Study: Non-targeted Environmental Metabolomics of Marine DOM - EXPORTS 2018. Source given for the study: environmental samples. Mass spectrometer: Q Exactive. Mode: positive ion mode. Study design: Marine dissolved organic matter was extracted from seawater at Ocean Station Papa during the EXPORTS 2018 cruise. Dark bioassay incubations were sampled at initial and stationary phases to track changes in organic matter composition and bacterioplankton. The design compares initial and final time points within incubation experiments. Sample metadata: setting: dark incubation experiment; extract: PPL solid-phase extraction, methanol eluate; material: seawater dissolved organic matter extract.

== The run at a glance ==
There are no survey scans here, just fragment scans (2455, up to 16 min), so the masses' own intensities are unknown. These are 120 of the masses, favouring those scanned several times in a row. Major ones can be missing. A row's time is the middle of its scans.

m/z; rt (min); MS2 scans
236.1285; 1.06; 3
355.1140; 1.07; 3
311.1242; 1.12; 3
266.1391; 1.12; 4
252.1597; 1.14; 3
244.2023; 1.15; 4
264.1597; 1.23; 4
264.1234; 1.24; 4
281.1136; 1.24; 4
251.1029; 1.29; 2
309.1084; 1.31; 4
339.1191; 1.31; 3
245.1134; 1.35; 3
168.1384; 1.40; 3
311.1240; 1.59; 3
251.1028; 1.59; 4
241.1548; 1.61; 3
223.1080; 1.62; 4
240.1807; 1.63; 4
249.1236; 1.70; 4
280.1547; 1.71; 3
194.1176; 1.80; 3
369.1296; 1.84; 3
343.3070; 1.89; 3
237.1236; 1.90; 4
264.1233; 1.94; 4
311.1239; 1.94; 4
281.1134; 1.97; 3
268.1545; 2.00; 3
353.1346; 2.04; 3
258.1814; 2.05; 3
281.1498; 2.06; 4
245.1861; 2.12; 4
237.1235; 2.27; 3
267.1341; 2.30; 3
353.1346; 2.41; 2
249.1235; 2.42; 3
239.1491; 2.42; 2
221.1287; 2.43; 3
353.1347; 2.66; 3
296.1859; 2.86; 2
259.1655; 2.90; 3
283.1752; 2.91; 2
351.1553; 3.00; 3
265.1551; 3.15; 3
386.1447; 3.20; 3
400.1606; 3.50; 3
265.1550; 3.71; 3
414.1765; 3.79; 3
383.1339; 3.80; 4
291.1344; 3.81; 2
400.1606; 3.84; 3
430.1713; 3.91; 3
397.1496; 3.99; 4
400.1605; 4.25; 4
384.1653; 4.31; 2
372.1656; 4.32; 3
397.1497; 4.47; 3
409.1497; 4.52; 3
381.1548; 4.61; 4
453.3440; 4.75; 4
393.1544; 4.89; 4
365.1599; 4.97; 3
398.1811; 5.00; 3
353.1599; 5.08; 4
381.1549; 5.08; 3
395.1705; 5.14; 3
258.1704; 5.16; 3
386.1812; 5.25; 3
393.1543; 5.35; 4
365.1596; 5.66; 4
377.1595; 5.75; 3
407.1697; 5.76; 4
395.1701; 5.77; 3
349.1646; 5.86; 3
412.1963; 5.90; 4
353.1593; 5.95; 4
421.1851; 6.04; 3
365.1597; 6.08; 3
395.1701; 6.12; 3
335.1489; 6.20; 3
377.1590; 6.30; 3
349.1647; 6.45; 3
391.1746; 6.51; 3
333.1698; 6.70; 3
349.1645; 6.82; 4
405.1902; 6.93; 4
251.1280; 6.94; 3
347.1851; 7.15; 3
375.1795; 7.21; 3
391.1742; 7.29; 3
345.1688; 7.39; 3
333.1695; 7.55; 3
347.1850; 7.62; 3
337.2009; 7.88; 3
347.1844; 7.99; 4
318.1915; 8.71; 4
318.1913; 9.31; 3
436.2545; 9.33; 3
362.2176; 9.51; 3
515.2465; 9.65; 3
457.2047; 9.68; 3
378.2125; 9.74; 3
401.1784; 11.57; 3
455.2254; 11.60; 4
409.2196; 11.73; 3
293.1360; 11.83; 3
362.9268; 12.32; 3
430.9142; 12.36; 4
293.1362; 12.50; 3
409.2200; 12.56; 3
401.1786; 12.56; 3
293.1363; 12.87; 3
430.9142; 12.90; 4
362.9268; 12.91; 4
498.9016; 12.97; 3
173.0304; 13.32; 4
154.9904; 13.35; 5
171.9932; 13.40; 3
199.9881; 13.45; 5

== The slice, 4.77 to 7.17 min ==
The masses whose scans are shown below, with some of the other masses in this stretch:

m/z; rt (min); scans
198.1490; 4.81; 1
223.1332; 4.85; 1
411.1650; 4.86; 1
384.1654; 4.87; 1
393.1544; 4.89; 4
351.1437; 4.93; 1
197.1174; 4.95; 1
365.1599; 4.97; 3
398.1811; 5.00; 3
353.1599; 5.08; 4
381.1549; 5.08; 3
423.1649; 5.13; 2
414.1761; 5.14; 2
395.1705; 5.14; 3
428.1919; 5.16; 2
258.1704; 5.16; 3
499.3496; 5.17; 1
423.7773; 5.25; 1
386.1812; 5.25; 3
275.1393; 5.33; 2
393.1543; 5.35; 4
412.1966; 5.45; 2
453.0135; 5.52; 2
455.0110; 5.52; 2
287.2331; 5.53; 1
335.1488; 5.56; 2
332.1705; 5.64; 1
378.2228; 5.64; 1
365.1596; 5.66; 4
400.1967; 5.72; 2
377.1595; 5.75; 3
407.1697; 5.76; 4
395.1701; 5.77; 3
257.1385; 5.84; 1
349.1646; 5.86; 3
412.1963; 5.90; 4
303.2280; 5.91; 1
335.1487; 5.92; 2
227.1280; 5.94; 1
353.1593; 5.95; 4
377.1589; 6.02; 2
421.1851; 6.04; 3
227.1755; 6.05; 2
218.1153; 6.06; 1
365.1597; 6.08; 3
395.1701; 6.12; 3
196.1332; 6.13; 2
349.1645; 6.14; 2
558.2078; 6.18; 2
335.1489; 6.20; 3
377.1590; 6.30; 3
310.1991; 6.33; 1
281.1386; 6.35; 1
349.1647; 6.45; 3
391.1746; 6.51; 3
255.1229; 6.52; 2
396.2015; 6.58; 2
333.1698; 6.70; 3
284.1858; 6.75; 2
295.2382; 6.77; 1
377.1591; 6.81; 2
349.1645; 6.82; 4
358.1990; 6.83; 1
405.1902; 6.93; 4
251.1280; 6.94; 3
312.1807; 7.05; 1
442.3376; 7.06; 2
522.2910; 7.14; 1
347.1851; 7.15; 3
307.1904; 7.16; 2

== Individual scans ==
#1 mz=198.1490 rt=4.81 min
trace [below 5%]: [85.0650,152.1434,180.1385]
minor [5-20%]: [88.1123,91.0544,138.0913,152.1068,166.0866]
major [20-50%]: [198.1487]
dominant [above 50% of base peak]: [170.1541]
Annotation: Composition C11H20NO2+; not identified further.
Assigned peaks:
  85.0650 C5H9O+ (C6H11NO lost)
  88.1123 C5H14N+ (C6H6O2 lost)
  91.0544 C7H7+
  138.0913 C8H12NO+ (C3H8O lost)
  152.1068 C9H14NO+ (C2H6O lost)
  152.1434 C10H18N+ (CH2O2 lost)
  170.1541 C10H20NO+ (CO lost)
  180.1385 C11H18NO+ (H2O lost)
  198.1487 C11H20NO2+ precursor

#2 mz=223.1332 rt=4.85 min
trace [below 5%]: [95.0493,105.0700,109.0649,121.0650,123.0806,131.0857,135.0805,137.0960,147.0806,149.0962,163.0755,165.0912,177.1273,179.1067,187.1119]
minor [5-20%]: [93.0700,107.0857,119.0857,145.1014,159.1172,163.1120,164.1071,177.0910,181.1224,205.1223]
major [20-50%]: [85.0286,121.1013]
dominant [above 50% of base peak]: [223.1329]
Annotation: Likely formula C13H18O3 ([M+H]+, ion C13H19O3+).
Assigned peaks:
  85.0286 C4H5O2+ (C9H14O lost)
  93.0700 C7H9+ (C6H10O3 lost)
  95.0493 C6H7O+ (C7H12O2 lost)
  105.0700 C8H9+ (C5H10O3 lost)
  107.0857 C8H11+ (C5H8O3 lost)
  109.0649 C7H9O+ (C6H10O2 lost)
  119.0857 C9H11+ (C4H8O3 lost)
  121.0650 C8H9O+ (C5H10O2 lost)
  121.1013 C9H13+ (C4H6O3 lost)
  131.0857 C10H11+ (C3H8O3 lost)
  135.0805 C9H11O+ (C4H8O2 lost)
  137.0960 C9H13O+ (C4H6O2 lost)
  145.1014 C11H13+ (C2H6O3 lost)
  147.0806 C10H11O+ (C3H8O2 lost)
  149.0962 C10H13O+ (C3H6O2 lost)
  159.1172 C12H15+ (CH2O2 + H2O lost)
  163.0755 C10H11O2+ (C3H8O lost)
  163.1120 C11H15O+ (C2H4O2 lost)
  165.0912 C10H13O2+ (C3H6O lost)
  177.0910 C11H13O2+ (C2H6O lost)
  177.1273 C12H17O+ (CH2O2 lost)
  179.1067 C11H15O2+ (C2H4O lost)
  181.1224 C11H17O2+ (C2H2O lost)
  187.1119 C13H15O+ (2 H2O lost)
  205.1223 C13H17O2+ (H2O lost)
  223.1329 C13H19O3+ precursor

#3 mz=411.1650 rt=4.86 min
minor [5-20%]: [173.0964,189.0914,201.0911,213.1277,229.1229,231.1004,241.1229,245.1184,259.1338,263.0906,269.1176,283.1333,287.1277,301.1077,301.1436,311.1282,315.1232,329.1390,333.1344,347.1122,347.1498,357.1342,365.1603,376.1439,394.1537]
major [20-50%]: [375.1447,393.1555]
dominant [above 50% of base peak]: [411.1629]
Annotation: [M+H]+ of C20H26O9; a weak lead is Bruceine D, CC1=CC(=O)C(O)C2(C)C1CC1OC(=O)C(O)C3(O)C4(C)OCC13C2C(O)C4O or something close to it.
Assigned peaks:
  173.0964 C12H13O+
  189.0914 C12H13O2+
  201.0911 C13H13O2+
  213.1277 C15H17O+ (C5H10O8 lost)
  229.1229 C15H17O2+ (C5H10O7 lost)
  241.1229 C16H17O2+ (C4H10O7 lost)
  259.1338 C16H19O3+ (C4H8O6 lost)
  263.0906 C14H15O5+ (C6H12O4 lost)
  269.1176 C17H17O3+
  283.1333 C18H19O3+
  287.1277 C17H19O4+ (C3H8O5 lost)
  301.1077 C17H17O5+
  301.1436 C18H21O4+ (C2H6O5 lost)
  311.1282 C19H19O4+
  315.1232 C18H19O5+
  329.1390 C19H21O5+
  333.1344 C18H21O6+ (C2H6O3 lost)
  347.1122 C18H19O7+
  347.1498 C19H23O6+ (CH2O2 + H2O lost)
  357.1342 C20H21O6+ (3 H2O lost)
  365.1603 C19H25O7+ (CH2O2 lost)
  375.1447 C20H23O7+ (2 H2O lost)
  393.1555 C20H25O8+ (H2O lost)
  411.1629 C20H27O9+ precursor

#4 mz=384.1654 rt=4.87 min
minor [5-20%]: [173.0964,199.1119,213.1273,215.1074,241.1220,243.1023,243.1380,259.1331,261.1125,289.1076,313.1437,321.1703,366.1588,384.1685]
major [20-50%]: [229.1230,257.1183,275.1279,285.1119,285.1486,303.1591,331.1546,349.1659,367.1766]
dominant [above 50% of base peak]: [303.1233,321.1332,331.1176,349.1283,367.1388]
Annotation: Likely formula C18H22O8 ([M+NH4]+, ion C18H26NO8+).
Assigned peaks:
  173.0964 C12H13O+
  199.1119 C14H15O+ (C4H11NO7 lost)
  213.1273 C15H17O+ (C3H9NO7 lost)
  215.1074 C14H15O2+ (C4H11NO6 lost)
  229.1230 C15H17O2+ (C3H9NO6 lost)
  241.1220 C16H17O2+
  243.1023 C15H15O3+
  243.1380 C16H19O2+ (C2H7NO6 lost)
  257.1183 C16H17O3+
  259.1331 C16H19O3+ (C2H7NO5 lost)
  261.1125 C15H17O4+ (C3H9NO4 lost)
  275.1279 C16H19O4+ (C2H7NO4 lost)
  285.1119 C17H17O4+
  289.1076 C16H17O5+
  303.1233 C17H19O5+
  321.1332 C17H21O6+ (CH5NO2 lost)
  331.1176 C18H19O6+ (2 H2O + NH3 lost)
  349.1283 C18H21O7+ (H2O + NH3 lost)
  367.1388 C18H23O8+ (NH3 lost)
  384.1685 C18H26NO8+ precursor

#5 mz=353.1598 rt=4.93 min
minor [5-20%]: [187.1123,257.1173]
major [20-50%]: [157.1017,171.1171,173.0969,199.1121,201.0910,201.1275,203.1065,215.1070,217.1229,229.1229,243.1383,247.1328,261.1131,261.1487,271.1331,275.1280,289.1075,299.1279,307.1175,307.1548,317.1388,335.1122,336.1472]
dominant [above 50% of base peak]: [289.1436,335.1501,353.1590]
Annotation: Likely formula C18H24O7 ([M+H]+, ion C18H25O7+).
Assigned peaks:
  157.1017 C12H13+ (C6H12O7 lost)
  171.1171 C13H15+ (C5H10O7 lost)
  173.0969 C12H13O+ (C6H12O6 lost)
  187.1123 C13H15O+ (C5H10O6 lost)
  199.1121 C14H15O+ (C4H10O6 lost)
  201.0910 C13H13O2+ (C5H12O5 lost)
  201.1275 C14H17O+ (C4H8O6 lost)
  203.1065 C13H15O2+ (C5H10O5 lost)
  215.1070 C14H15O2+ (C4H10O5 lost)
  217.1229 C14H17O2+ (C4H8O5 lost)
  229.1229 C15H17O2+ (C3H8O5 lost)
  243.1383 C16H19O2+ (C2H6O5 lost)
  247.1328 C15H19O3+ (C3H6O4 lost)
  257.1173 C16H17O3+
  261.1131 C15H17O4+ (C3H8O3 lost)
  261.1487 C16H21O3+ (C2H4O4 lost)
  271.1331 C17H19O3+
  275.1280 C16H19O4+ (C2H6O3 lost)
  289.1075 C16H17O5+
  289.1436 C17H21O4+ (CH2O2 + H2O lost)
  299.1279 C18H19O4+ (3 H2O lost)
  307.1175 C16H19O6+ (C2H6O lost)
  307.1548 C17H23O5+ (CH2O2 lost)
  317.1388 C18H21O5+ (2 H2O lost)
  335.1501 C18H23O6+ (H2O lost)
  353.1590 C18H25O7+ precursor

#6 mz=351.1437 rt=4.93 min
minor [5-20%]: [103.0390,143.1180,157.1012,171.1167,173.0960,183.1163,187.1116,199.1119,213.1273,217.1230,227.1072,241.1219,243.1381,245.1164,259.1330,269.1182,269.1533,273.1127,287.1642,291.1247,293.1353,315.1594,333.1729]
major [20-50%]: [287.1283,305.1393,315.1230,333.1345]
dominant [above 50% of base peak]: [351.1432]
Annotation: Likely formula C18H22O7 ([M+H]+, ion C18H23O7+).
Assigned peaks:
  103.0390 C4H7O3+
  157.1012 C12H13+ (C6H10O7 lost)
  171.1167 C13H15+ (C5H8O7 lost)
  173.0960 C12H13O+ (C6H10O6 lost)
  183.1163 C14H15+ (C4H8O7 lost)
  187.1116 C13H15O+ (C5H8O6 lost)
  199.1119 C14H15O+ (C4H8O6 lost)
  213.1273 C15H17O+ (C3H6O6 lost)
  217.1230 C14H17O2+ (C4H6O5 lost)
  227.1072 C15H15O2+ (C3H8O5 lost)
  241.1219 C16H17O2+ (C2H6O5 lost)
  243.1381 C16H19O2+ (C2H4O5 lost)
  245.1164 C15H17O3+ (C3H6O4 lost)
  259.1330 C16H19O3+ (C2H4O4 lost)
  269.1182 C17H17O3+
  273.1127 C16H17O4+ (C2H6O3 lost)
  287.1283 C17H19O4+ (CH2O2 + H2O lost)
  305.1393 C17H21O5+ (CH2O2 lost)
  315.1230 C18H19O5+ (2 H2O lost)
  333.1345 C18H21O6+ (H2O lost)
  351.1432 C18H23O7+ precursor

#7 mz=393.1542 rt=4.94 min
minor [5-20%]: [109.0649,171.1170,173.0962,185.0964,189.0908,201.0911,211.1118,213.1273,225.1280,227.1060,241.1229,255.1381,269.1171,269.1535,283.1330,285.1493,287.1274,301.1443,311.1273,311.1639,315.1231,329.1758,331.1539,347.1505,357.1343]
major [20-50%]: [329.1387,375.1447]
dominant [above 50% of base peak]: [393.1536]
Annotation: Elutes with scan 3, and together they fit one molecule, C20H26O9, as [M+H]+ there and [M+H-H2O]+ here. That would make the ion C20H25O8+.
Assigned peaks:
  109.0649 C7H9O+
  171.1170 C13H15+
  173.0962 C12H13O+
  185.0964 C13H13O+
  189.0908 C12H13O2+
  201.0911 C13H13O2+ (C7H12O6 lost)
  211.1118 C15H15O+ (C5H10O7 lost)
  213.1273 C15H17O+ (C5H8O7 lost)
  225.1280 C16H17O+ (C4H8O7 lost)
  227.1060 C15H15O2+ (C5H10O6 lost)
  241.1229 C16H17O2+ (C4H8O6 lost)
  255.1381 C17H19O2+ (C3H6O6 lost)
  269.1171 C17H17O3+ (C3H8O5 lost)
  269.1535 C18H21O2+ (C2H4O6 lost)
  283.1330 C18H19O3+ (C2H6O5 lost)
  285.1493 C18H21O3+ (C2H4O5 lost)
  287.1274 C17H19O4+ (C3H6O4 lost)
  301.1443 C18H21O4+ (C2H4O4 lost)
  311.1273 C19H19O4+
  315.1231 C18H19O5+ (C2H6O3 lost)
  329.1387 C19H21O5+ (CH2O2 + H2O lost)
  331.1539 C19H23O5+ (CH2O3 lost)
  357.1343 C20H21O6+ (2 H2O lost)
  375.1447 C20H23O7+ (H2O lost)
  393.1536 C20H25O8+ precursor

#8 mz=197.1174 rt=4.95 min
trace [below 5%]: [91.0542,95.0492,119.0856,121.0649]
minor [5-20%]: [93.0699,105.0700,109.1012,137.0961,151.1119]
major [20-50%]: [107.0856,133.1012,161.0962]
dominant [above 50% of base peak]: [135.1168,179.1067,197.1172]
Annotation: Level 2: Loliolide | C11H16O3 | [M+H]+ | CC1(C)CC(O)CC2(C)OC(=O)C=C12.
Assigned peaks:
  91.0542 C7H7+ (C4H10O3 lost)
  93.0699 C7H9+ (C4H8O3 lost)
  95.0492 C6H7O+ (C5H10O2 lost)
  105.0700 C8H9+ (C3H8O3 lost)
  107.0856 C8H11+ (C3H6O3 lost)
  109.1012 C8H13+ (C3H4O3 lost)
  119.0856 C9H11+ (C2H6O3 lost)
  121.0649 C8H9O+ (C3H8O2 lost)
  133.1012 C10H13+ (CH2O2 + H2O lost)
  135.1168 C10H15+ (CH2O3 lost)
  137.0961 C9H13O+ (C2H4O2 lost)
  151.1119 C10H15O+ (CH2O2 lost)
  161.0962 C11H13O+ (2 H2O lost)
  179.1067 C11H15O2+ (H2O lost)
  197.1172 C11H17O3+ precursor

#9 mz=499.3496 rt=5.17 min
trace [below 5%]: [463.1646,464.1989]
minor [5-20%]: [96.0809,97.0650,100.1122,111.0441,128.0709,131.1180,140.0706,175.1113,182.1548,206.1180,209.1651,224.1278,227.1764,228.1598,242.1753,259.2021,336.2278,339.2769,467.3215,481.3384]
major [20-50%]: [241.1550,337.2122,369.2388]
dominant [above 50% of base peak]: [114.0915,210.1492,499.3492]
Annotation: Likely formula C25H46N4O6 ([M+H]+, ion C25H47N4O6+). Likely class: Fatty Acyls.
Assigned peaks:
  96.0809 C6H10N+
  97.0650 C6H9O+
  100.1122 C6H14N+
  111.0441 C6H7O2+
  114.0915 C6H12NO+
  128.0709 C6H10NO2+
  131.1180 C6H15N2O+
  140.0706 C7H10NO2+
  175.1113 C12H15O+
  182.1548 C11H20NO+
  206.1180 C12H16NO2+
  209.1651 C12H21N2O+
  210.1492 C12H20NO2+
  224.1278 C12H18NO3+
  227.1764 C12H23N2O2+
  228.1598 C12H22NO3+
  241.1550 C12H21N2O3+
  242.1753 C13H24NO3+
  259.2021 C13H27N2O3+
  336.2278 C18H30N3O3+ (C7H17NO3 lost)
  337.2122 C18H29N2O4+ (C7H18N2O2 lost)
  369.2388 C19H33N2O5+ (C6H14N2O lost)
  467.3215 C24H43N4O5+ (CH4O lost)
  481.3384 C25H45N4O5+ (H2O lost)
  499.3492 C25H47N4O6+ precursor

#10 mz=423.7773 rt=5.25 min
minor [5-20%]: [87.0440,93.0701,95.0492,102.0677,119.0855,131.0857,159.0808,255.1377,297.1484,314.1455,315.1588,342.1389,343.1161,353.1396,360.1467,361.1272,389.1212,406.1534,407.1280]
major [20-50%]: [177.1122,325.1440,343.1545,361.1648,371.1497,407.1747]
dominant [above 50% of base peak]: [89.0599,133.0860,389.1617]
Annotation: By mass alone: 133.0860 C6H13O3+, 131.0857 C10H11+, 119.0855 C9H11+, 95.0492 C6H7O+, 93.0701 C7H9+, 89.0599 C4H9O2+, 87.0440 C4H7O2+. Commonly read as 133.0860 (polyethylene glycol unit), 89.0599 (polyethylene glycol unit), though other structures fit.

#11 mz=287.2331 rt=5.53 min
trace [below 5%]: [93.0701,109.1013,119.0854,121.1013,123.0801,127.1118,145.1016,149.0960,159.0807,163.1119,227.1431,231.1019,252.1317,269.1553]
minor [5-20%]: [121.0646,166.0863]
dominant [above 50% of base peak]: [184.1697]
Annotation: Tentatively carboxymethyl-dimethyl-[3-(octanoylamino)propyl]azanium, CCCCCCCC(=O)NCCC[N+](C)(C)CC(=O)[O-] (C15H30N2O3, [M+H]+).
Assigned peaks:
  121.0646 C8H9O+
  127.1118 C8H15O+ (C7H16N2O2 lost)
  184.1697 C11H22NO+ (C4H9NO2 lost)
Candidates for C15H30N2O3 [M+H]+, with the chance of each:
  carboxymethyl-dimethyl-[3-(octanoylamino)propyl]azanium, CCCCCCCC(=O)NCCC[N+](C)(C)CC(=O)[O-] (0.69)
  something else (0.31)

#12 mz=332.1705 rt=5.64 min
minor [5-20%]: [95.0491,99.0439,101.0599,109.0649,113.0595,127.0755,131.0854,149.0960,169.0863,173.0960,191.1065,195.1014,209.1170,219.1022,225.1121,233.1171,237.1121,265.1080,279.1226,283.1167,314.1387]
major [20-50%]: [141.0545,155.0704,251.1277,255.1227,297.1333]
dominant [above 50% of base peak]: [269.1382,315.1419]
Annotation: Likely formula C15H22O7 ([M+NH4]+, ion C15H26NO7+).
Assigned peaks:
  95.0491 C6H7O+
  99.0439 C5H7O2+
  101.0599 C5H9O2+
  109.0649 C7H9O+
  113.0595 C6H9O2+
  127.0755 C7H11O2+
  131.0854 C10H11+
  141.0545 C7H9O3+ (C8H17NO4 lost)
  149.0960 C10H13O+ (C5H13NO6 lost)
  155.0704 C8H11O3+ (C7H15NO4 lost)
  169.0863 C9H13O3+ (C6H13NO4 lost)
  173.0960 C12H13O+
  191.1065 C12H15O2+
  195.1014 C11H15O3+ (C4H11NO4 lost)
  209.1170 C12H17O3+ (C3H9NO4 lost)
  219.1022 C13H15O3+
  225.1121 C12H17O4+ (C3H9NO3 lost)
  233.1171 C14H17O3+
  237.1121 C13H17O4+
  251.1277 C14H19O4+
  255.1227 C13H19O5+ (C2H7NO2 lost)
  265.1080 C14H17O5+
  269.1382 C14H21O5+ (CH5NO2 lost)
  279.1226 C15H19O5+ (2 H2O + NH3 lost)
  283.1167 C14H19O6+
  297.1333 C15H21O6+ (H2O + NH3 lost)

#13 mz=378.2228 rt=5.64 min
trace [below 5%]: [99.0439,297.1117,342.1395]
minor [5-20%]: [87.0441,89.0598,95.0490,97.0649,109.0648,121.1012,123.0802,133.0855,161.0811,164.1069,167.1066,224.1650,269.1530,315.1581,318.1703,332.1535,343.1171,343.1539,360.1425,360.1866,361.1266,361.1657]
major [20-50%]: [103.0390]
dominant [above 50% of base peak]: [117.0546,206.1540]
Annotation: By mass alone: 164.1069 C10H14NO+, 161.0811 C7H13O4+, 121.1012 C9H13+, 117.0546 C5H9O3+, 109.0648 C7H9O+, 103.0390 C4H7O3+, 97.0649 C6H9O+, 95.0490 C6H7O+, 89.0598 C4H9O2+, 87.0441 C4H7O2+.

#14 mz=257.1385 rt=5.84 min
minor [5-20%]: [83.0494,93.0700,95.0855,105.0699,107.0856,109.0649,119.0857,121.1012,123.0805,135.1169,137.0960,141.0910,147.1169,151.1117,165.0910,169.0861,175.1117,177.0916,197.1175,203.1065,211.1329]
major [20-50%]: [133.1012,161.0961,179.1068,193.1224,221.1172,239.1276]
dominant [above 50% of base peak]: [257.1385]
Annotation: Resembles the [M+H]+ spectrum of Methyl jasmonate (CCC=CCC1C(=O)CCC1CC(=O)OC, m/z 225.1485); the precursor differs by +O2. So [M+H]+ of C13H20O5. The formula is firmer than the structure.
Assigned peaks:
  83.0494 C5H7O+ (C8H14O4 lost)
  93.0700 C7H9+ (C6H12O5 lost)
  95.0855 C7H11+ (C6H10O5 lost)
  105.0699 C8H9+ (C5H12O5 lost)
  107.0856 C8H11+ (C5H10O5 lost)
  109.0649 C7H9O+ (C6H12O4 lost)
  119.0857 C9H11+ (C4H10O5 lost)
  121.1012 C9H13+ (C4H8O5 lost)
  133.1012 C10H13+ (C3H8O5 lost)
  141.0910 C8H13O2+ (C5H8O3 lost)
  147.1169 C11H15+ (C2H6O5 lost)
  151.1117 C10H15O+ (C3H6O4 lost)
  165.0910 C10H13O2+ (C3H8O3 lost)
  169.0861 C9H13O3+ (C4H8O2 lost)
  175.1117 C12H15O+
  179.1068 C11H15O2+ (C2H6O3 lost)
  193.1224 C12H17O2+ (CH2O2 + H2O lost)
  197.1175 C11H17O3+ (C2H4O2 lost)
  221.1172 C13H17O3+ (2 H2O lost)
  239.1276 C13H19O4+ (H2O lost)
  257.1385 C13H21O5+ precursor

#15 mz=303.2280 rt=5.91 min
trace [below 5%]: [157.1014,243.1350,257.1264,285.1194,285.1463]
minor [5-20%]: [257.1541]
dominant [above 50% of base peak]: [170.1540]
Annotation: By mass alone: 170.1540 C10H20NO+. Tentative formulas, best first: C15H31N2O4+ 0.27.

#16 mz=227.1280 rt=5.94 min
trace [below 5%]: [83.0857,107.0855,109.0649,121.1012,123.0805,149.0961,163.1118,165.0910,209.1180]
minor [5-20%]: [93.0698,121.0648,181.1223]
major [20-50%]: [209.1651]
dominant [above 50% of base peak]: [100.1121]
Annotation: Likely formula C12H18O4 ([M+H]+, ion C12H19O4+). Much of the strong signal is not assigned to this ion.

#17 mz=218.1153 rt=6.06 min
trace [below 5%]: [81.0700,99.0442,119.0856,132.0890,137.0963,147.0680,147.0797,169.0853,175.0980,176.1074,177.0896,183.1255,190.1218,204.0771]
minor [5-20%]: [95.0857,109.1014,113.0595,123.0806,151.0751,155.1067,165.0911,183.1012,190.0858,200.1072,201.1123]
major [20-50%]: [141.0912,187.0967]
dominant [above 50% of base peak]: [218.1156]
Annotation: Tentative composition C11H17NNaO2+.
Assigned peaks:
  81.0700 C6H9+ (C5H8NNaO2 lost)
  95.0857 C7H11+ (C4H6NNaO2 lost)
  99.0442 C5H7O2+ (C6H10NNa lost)
  109.1014 C8H13+ (C3H4NNaO2 lost)
  113.0595 C6H9O2+ (C5H8NNa lost)
  119.0856 C9H11+ (C2H6NNaO2 lost)
  137.0963 C9H13O+ (C2H4NNaO lost)
  141.0912 C8H13O2+ (C3H4NNa lost)
  147.0797 C10H11O+
  151.0751 C9H11O2+ (C2H6NNa lost)
  155.1067 C9H15O2+ (C2H2NNa lost)
  165.0911 C10H13O2+ (CH4NNa lost)
  176.1074 C11H14NO+
  177.0896 C9H14NaO2+ (C2H3N lost)
  187.0967 C10H14NNaO+•
  201.1123 C11H16NNaO+•
  218.1156 C11H17NNaO2+ precursor

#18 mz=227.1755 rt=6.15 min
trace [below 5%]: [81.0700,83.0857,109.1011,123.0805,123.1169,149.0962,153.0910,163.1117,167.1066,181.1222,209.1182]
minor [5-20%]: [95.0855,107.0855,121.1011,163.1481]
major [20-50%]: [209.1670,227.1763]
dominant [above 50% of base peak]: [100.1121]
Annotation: Composition C12H23N2O2+; not identified further. This scan alone may not settle the call.
Assigned peaks:
  83.0857 C6H11+ (C6H12N2O2 lost)
  95.0855 C7H11+ (C5H12N2O2 lost)
  100.1121 C6H14N+ (C6H9NO2 lost)
  107.0855 C8H11+ (C4H12N2O2 lost)
  109.1011 C8H13+ (C4H10N2O2 lost)
  121.1011 C9H13+ (C3H10N2O2 lost)
  149.0962 C10H13O+
  167.1066 C10H15O2+ (C2H8N2 lost)
  181.1222 C11H17O2+ (CH6N2 lost)
  227.1763 C12H23N2O2+ precursor

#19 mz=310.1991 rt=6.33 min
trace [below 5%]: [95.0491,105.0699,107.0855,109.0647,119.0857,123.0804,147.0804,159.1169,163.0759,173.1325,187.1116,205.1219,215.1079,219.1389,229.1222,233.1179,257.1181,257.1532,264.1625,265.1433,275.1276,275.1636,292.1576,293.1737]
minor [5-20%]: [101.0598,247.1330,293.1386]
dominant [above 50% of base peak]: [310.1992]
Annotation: Composition C15H29NNaO4+; not identified further. Another ion of the same compound would help confirm this.
Assigned peaks:
  95.0491 C6H7O+
  101.0598 C5H9O2+
  105.0699 C8H9+
  107.0855 C8H11+
  109.0647 C7H9O+
  119.0857 C9H11+
  147.0804 C10H11O+
  159.1169 C12H15+
  163.0759 C10H11O2+
  173.1325 C13H17+
  187.1116 C13H15O+
  205.1219 C13H17O2+
  219.1389 C14H19O2+
  293.1737 C15H26NaO4+ (NH3 lost)
  310.1992 C15H29NNaO4+ precursor

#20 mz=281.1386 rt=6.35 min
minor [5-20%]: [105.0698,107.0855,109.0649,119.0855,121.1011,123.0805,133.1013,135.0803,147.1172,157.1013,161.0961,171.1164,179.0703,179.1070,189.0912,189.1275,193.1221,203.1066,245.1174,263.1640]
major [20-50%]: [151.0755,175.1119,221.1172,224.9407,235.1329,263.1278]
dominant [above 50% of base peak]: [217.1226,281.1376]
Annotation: Composition C15H21O5+; not identified further.
Assigned peaks:
  105.0698 C8H9+ (C7H12O5 lost)
  107.0855 C8H11+ (C7H10O5 lost)
  109.0649 C7H9O+ (C8H12O4 lost)
  119.0855 C9H11+ (C6H10O5 lost)
  121.1011 C9H13+ (C6H8O5 lost)
  133.1013 C10H13+ (C5H8O5 lost)
  135.0803 C9H11O+ (C6H10O4 lost)
  147.1172 C11H15+ (C4H6O5 lost)
  151.0755 C9H11O2+ (C6H10O3 lost)
  157.1013 C12H13+ (C3H8O5 lost)
  161.0961 C11H13O+ (C4H8O4 lost)
  171.1164 C13H15+ (C2H6O5 lost)
  175.1119 C12H15O+ (C3H6O4 lost)
  179.0703 C10H11O3+ (C5H10O2 lost)
  179.1070 C11H15O2+ (C4H6O3 lost)
  189.0912 C12H13O2+ (C3H8O3 lost)
  189.1275 C13H17O+ (C2H4O4 lost)
  193.1221 C12H17O2+ (C3H4O3 lost)
  203.1066 C13H15O2+ (C2H6O3 lost)
  217.1226 C14H17O2+ (CH2O2 + H2O lost)
  221.1172 C13H17O3+ (C2H4O2 lost)
  235.1329 C14H19O3+ (CH2O2 lost)
  245.1174 C15H17O3+ (2 H2O lost)
  263.1278 C15H19O4+ (H2O lost)
  281.1376 C15H21O5+ precursor

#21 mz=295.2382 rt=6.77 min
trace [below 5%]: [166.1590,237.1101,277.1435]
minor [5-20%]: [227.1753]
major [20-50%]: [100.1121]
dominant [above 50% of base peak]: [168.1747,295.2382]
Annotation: Composition C17H31N2O2+; not identified further.
Assigned peaks:
  100.1121 C6H14N+ (C11H17NO2 lost)
  168.1747 C11H22N+ (C6H9NO2 lost)
  227.1753 C12H23N2O2+ (C5H8 lost)
  295.2382 C17H31N2O2+ precursor

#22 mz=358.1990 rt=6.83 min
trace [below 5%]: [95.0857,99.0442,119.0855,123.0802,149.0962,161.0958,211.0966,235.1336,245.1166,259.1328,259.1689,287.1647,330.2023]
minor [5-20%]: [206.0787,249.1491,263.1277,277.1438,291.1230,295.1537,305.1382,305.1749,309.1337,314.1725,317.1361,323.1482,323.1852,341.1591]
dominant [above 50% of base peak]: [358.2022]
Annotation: By mass alone: 149.0962 C10H13O+, 119.0855 C9H11+, 99.0442 C5H7O2+, 95.0857 C7H11+.

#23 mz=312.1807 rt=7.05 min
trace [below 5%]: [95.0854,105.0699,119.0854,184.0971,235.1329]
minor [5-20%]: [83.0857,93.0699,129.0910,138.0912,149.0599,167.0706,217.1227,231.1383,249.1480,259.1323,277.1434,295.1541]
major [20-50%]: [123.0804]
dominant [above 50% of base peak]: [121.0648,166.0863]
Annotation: Composition C16H26NO5+; not identified further.
Assigned peaks:
  83.0857 C6H11+
  93.0699 C7H9+
  95.0854 C7H11+
  121.0648 C8H9O+ (C8H17NO4 lost)
  129.0910 C7H13O2+ (C9H13NO3 lost)
  149.0599 C9H9O2+ (C7H17NO3 lost)
  166.0863 C9H12NO2+ (C7H14O3 lost)
  167.0706 C9H11O3+ (C7H15NO2 lost)
  217.1227 C14H17O2+
  231.1383 C15H19O2+
  235.1329 C14H19O3+ (C2H7NO2 lost)
  249.1480 C15H21O3+ (CH5NO2 lost)
  259.1323 C16H19O3+ (2 H2O + NH3 lost)
  277.1434 C16H21O4+ (H2O + NH3 lost)
  295.1541 C16H23O5+ (NH3 lost)

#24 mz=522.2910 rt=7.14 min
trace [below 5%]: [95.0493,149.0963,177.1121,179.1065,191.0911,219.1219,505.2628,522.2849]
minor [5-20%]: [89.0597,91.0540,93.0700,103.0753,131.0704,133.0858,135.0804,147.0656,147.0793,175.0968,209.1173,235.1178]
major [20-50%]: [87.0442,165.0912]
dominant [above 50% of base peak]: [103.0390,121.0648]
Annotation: Likely formula C24H40O11 ([M+NH4]+, ion C24H44NO11+). Likely class: Phenol ethers.
Assigned peaks:
  87.0442 C4H7O2+
  89.0597 C4H9O2+
  91.0540 C7H7+
  93.0700 C7H9+
  95.0493 C6H7O+
  103.0390 C4H7O3+
  103.0753 C5H11O2+
  121.0648 C8H9O+
  131.0704 C6H11O3+
  133.0858 C6H13O3+
  135.0804 C9H11O+
  147.0656 C6H11O4+
  149.0963 C10H13O+
  165.0912 C10H13O2+
  175.0968 C8H15O4+
  179.1065 C11H15O2+
  191.0911 C8H15O5+
  209.1173 C12H17O3+
  235.1178 C10H19O6+
Candidates for C24H40O11 [M+NH4]+, with the chance of each:
  O=C(O)COCCOCCOCCOCCOCCOCCOCCOCCOc1ccccc1 (0.27)
  something else (0.73)

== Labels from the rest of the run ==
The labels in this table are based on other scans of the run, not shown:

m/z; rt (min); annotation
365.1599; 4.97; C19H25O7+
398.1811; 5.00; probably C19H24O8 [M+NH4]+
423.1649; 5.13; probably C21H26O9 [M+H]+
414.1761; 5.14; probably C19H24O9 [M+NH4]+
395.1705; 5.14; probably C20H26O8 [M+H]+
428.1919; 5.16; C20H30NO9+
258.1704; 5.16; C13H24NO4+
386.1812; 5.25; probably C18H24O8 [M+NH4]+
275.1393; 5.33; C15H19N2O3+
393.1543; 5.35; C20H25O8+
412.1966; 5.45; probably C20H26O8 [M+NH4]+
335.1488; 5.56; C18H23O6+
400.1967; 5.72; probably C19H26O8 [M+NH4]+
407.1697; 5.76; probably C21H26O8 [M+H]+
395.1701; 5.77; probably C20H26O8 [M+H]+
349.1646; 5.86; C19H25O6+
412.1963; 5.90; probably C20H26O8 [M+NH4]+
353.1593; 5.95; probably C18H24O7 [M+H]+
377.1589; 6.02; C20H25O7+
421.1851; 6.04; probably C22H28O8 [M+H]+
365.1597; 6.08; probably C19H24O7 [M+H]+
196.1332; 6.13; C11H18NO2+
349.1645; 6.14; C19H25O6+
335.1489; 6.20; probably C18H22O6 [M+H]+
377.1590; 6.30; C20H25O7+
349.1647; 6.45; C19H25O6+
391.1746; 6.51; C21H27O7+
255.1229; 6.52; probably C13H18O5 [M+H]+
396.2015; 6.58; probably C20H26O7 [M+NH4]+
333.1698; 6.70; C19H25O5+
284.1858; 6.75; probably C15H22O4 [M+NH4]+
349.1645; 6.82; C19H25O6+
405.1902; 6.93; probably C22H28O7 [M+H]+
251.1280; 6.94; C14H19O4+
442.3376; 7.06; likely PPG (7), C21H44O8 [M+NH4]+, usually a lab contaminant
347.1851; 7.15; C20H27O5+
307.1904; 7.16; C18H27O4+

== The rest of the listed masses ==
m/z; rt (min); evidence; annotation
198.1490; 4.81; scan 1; C11H20NO2+
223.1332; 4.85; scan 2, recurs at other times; probably C13H18O3 [M+H]+ (perhaps background, or a peak's tail)
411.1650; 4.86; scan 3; tentatively Bruceine D or an isomer, C20H26O9 [M+H]+
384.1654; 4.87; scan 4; probably C18H22O8 [M+NH4]+
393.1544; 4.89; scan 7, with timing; probably [M+H-H2O]+ of the molecule that gives 411.1650 (tentatively Bruceine D or an isomer)
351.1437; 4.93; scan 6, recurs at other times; probably C18H22O7 [M+H]+ (perhaps background, or a peak's tail)
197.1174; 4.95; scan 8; putatively Loliolide, C11H16O3 [M+H]+
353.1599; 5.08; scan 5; probably C18H24O7 [M+H]+
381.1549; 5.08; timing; probably [M+H]+ of the molecule that gives 398.1811 (C19H24O8)
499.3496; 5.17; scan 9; probably C25H46N4O6 [M+H]+
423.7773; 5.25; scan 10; unlabelled
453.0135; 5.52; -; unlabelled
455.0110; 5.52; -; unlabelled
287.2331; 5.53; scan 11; tentatively carboxymethyl-dimethyl-[3-(octanoylamino)propyl]azanium, C15H30N2O3 [M+H]+, usually a lab contaminant
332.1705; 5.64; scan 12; probably C15H22O7 [M+NH4]+
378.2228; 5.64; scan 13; unlabelled
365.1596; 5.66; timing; probably [M+H-H2O]+ of the molecule that gives 400.1967 (C19H26O8)
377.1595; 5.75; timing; probably [M+H-H2O]+ of the molecule that gives 395.1701 (C20H26O8)
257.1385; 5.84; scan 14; probably C13H20O5 [M+H]+
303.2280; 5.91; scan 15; unlabelled
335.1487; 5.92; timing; probably [M+H-H2O]+ of the molecule that gives 353.1593 (C18H24O7)
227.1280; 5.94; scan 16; probably C12H18O4 [M+H]+ (the spectrum may be mixed)
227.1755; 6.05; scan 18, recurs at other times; probably C12H23N2O2+ (perhaps background, or a peak's tail)
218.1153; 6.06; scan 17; tentatively C11H17NNaO2+
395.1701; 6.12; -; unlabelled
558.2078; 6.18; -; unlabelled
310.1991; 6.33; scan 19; probably C15H29NNaO4+
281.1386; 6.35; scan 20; C15H21O5+
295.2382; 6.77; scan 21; C17H31N2O2+
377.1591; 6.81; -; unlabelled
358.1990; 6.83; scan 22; unlabelled
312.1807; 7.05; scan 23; C16H26NO5+
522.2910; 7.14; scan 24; probably C24H40O11 [M+NH4]+, in a PEG-type series, so probably a contaminant

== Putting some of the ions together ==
- At 4.86 min, 2 masses probably come from one molecule, tentatively Bruceine D or an isomer (C20H26O9): 411.1650 [M+H]+ and 393.1544 [M+H-H2O]+.
- At 5.00 min, 2 masses probably come from one molecule, C19H24O8: 398.1811 [M+NH4]+ and 381.1549 [M+H]+.
- At 5.72 min, 2 masses probably come from one molecule, C19H26O8: 400.1967 [M+NH4]+ and 365.1596 [M+H-H2O]+.
- At 5.77 min, 2 masses probably come from one molecule, C20H26O8: 395.1701 [M+H]+ and 377.1595 [M+H-H2O]+.
- At 5.95 min, 2 masses probably come from one molecule, C18H24O7: 353.1593 [M+H]+ and 335.1487 [M+H-H2O]+.